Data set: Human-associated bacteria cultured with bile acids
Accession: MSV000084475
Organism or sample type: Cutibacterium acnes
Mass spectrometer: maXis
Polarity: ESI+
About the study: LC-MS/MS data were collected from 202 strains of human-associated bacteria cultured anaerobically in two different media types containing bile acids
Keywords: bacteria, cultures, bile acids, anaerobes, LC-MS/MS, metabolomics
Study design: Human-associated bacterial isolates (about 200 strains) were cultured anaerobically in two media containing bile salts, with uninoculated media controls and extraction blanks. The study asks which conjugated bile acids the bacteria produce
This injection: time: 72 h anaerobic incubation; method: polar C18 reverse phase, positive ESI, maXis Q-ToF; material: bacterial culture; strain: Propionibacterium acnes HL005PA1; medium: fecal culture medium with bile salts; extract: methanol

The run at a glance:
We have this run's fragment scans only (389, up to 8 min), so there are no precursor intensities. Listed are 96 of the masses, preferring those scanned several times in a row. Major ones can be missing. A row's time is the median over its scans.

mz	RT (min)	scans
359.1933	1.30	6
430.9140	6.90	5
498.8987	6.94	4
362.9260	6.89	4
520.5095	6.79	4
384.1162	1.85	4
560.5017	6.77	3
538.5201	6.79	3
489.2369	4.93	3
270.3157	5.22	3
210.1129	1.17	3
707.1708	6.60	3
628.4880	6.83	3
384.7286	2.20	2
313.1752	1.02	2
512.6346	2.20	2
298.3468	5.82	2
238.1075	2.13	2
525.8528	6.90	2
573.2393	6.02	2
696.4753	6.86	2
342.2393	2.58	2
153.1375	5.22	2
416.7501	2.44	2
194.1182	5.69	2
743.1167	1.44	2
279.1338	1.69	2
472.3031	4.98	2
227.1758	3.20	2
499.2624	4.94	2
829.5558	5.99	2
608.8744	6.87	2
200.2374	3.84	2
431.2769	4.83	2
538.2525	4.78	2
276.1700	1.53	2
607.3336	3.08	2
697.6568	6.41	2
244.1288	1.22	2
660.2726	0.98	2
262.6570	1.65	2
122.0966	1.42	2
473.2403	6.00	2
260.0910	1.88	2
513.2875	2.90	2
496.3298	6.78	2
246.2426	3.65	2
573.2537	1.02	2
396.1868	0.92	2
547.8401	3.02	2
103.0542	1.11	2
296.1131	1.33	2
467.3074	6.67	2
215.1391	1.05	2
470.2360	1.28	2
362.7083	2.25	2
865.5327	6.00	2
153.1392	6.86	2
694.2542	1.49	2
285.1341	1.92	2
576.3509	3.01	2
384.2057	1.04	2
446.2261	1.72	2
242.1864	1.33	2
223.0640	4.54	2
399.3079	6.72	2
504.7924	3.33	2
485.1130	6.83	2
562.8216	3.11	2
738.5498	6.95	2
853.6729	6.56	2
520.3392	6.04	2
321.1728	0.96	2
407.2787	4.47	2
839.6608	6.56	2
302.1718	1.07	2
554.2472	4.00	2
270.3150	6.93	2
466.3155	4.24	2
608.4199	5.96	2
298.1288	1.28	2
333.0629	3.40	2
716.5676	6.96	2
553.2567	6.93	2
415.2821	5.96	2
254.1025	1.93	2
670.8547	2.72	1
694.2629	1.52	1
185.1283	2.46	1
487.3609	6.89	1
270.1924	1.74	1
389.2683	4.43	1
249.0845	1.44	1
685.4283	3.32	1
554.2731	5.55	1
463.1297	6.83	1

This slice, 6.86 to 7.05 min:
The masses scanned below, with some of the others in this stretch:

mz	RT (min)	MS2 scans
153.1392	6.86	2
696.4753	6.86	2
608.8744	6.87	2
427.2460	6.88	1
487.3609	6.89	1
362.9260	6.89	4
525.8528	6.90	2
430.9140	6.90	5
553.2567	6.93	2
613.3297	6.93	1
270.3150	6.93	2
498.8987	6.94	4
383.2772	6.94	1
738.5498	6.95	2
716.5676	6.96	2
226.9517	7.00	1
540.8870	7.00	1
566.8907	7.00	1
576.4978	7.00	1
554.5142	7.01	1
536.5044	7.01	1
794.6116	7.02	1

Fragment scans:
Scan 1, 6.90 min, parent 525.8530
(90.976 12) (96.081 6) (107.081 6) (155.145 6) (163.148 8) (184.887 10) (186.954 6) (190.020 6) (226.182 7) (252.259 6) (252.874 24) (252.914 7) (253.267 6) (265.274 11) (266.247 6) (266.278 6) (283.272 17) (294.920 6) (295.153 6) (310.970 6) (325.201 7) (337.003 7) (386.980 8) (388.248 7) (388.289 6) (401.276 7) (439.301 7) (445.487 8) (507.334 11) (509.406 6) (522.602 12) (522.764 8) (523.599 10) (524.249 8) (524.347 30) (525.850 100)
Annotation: Fragments with one fitting formula: 163.148 C12H19+, 107.081 C3H11N2O2+, 96.081 C6H10N+. No formula scored well. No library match.

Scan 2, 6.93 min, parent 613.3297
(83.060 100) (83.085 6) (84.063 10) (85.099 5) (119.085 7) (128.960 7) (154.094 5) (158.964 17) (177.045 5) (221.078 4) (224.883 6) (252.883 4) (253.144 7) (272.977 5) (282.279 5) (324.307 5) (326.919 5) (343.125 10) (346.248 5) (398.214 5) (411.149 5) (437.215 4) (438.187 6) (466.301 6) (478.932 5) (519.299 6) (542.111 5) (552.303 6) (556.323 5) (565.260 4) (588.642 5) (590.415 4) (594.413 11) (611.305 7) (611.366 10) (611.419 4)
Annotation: Ion formula probably C34H37N12+. This scan alone may not settle the call.
Peak assignments: 83.060 = C4H7N2+ | 83.085 = C6H11+ | 119.085 = C9H11+ | 253.144 = C15H17N4+ | 343.125 = C25H15N2+ | 346.248 = C16H28N9+ | 438.187 = C22H20N11+ loss of C12H17N | 519.299 = C31H35N8+ loss of C3H2N4

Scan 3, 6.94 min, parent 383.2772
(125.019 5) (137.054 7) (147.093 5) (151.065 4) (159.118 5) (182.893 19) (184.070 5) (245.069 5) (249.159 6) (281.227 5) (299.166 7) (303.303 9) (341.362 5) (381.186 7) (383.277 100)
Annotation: Ion formula probably C22H39O5+. This scan alone may not settle the call.

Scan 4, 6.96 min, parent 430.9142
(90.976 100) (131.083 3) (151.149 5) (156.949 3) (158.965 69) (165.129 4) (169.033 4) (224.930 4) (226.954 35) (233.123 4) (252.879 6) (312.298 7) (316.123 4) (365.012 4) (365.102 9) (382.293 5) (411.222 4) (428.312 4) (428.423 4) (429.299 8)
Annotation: Likely salt cluster ion.

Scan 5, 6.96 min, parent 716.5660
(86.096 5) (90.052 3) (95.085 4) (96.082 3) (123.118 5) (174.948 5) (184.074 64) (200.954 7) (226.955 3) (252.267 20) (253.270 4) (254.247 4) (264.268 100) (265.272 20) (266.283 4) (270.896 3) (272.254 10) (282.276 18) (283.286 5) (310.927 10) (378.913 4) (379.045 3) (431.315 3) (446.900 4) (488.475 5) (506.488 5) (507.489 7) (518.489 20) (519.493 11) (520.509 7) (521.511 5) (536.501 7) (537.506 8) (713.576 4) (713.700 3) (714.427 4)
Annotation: Fragments with one fitting formula: 86.096 C5H12N+. No formula scored well. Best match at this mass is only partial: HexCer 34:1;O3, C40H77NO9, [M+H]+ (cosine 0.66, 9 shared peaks).

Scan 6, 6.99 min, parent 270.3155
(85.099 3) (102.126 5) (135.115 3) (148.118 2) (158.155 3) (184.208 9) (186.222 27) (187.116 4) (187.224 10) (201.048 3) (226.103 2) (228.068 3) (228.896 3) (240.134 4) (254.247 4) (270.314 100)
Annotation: Ion formula C18H40N+; adduct and structure open. This scan alone may not settle the call.

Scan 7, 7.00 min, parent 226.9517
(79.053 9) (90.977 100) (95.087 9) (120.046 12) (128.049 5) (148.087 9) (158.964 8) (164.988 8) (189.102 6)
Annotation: Likely salt cluster ion. This scan alone may not settle the call.

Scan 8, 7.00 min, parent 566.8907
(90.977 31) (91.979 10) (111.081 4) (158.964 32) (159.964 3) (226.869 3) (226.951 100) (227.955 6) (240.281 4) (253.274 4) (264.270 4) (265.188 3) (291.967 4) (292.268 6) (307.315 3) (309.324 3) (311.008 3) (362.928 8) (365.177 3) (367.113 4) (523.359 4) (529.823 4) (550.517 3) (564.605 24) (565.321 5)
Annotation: Likely salt cluster ion.

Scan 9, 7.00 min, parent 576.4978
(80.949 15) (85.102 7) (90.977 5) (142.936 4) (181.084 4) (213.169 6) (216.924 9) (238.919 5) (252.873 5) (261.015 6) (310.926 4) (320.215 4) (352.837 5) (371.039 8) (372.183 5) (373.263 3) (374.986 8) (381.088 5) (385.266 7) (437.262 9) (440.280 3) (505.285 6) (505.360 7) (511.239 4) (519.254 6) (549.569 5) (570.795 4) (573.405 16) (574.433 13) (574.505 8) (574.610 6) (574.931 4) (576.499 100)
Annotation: Ion formula C34H67NNaO4+; adduct and structure open. This ion alone may not settle the call.

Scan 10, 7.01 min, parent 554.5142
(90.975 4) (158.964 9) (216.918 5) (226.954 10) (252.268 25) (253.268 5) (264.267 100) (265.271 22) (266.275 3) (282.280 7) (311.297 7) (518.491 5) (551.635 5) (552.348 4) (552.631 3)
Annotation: Probably Cer 34:1;O3, C34H67NO4, as [M+H]+. This scan alone may not settle the call.
Peak assignments: 252.268 = C17H34N+ | 264.267 = C18H34N+ | 282.280 = C18H36NO+ | 518.491 = C34H64NO2+ loss of 2 H2O

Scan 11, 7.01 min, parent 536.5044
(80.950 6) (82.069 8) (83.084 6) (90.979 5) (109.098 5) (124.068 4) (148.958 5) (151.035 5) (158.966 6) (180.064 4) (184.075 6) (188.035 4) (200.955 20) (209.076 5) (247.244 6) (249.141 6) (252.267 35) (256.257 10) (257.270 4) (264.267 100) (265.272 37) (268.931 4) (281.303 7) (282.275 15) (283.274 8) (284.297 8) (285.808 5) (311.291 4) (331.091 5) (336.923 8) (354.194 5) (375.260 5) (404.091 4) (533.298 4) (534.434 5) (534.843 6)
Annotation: Ion formula C34H66NO3+; adduct and structure open.

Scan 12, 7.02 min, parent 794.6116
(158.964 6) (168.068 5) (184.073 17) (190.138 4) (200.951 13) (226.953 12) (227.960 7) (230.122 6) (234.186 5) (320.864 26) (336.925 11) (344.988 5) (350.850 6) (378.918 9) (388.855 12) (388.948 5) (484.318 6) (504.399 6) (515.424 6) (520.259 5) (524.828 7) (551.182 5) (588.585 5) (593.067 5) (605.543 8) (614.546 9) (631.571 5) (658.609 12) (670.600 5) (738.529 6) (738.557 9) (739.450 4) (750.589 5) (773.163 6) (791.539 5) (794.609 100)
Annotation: Ion formula probably C46H85NO7P+. This scan alone may not settle the call.

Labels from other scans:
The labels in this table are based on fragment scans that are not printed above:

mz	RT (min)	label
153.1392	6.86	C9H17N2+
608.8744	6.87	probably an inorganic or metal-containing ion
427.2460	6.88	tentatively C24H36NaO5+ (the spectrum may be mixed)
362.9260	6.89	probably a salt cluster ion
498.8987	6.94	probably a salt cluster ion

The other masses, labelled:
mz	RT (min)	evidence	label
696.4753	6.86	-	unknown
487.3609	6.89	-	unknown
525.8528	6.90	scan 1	unknown
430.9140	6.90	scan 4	probably a salt cluster ion
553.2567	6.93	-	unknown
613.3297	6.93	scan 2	tentatively C34H37N12+
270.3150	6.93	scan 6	probably C18H40N+
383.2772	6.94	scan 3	tentatively C22H39O5+
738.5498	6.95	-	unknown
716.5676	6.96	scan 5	unknown
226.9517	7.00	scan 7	probably a salt cluster ion
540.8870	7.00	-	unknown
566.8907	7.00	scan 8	probably a salt cluster ion
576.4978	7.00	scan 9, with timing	probably [M+Na]+ of the molecule that gives 554.5142 (likely Cer 34:1;O3)
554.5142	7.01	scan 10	likely Cer 34:1;O3, C34H67NO4 [M+H]+
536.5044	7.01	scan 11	probably C34H66NO3+
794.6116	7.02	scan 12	tentatively C46H85NO7P+

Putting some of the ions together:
- At 7.01 min, 2 masses probably come from one molecule, likely Cer 34:1;O3 (C34H67NO4): 554.5142 [M+H]+ and 576.4978 [M+Na]+.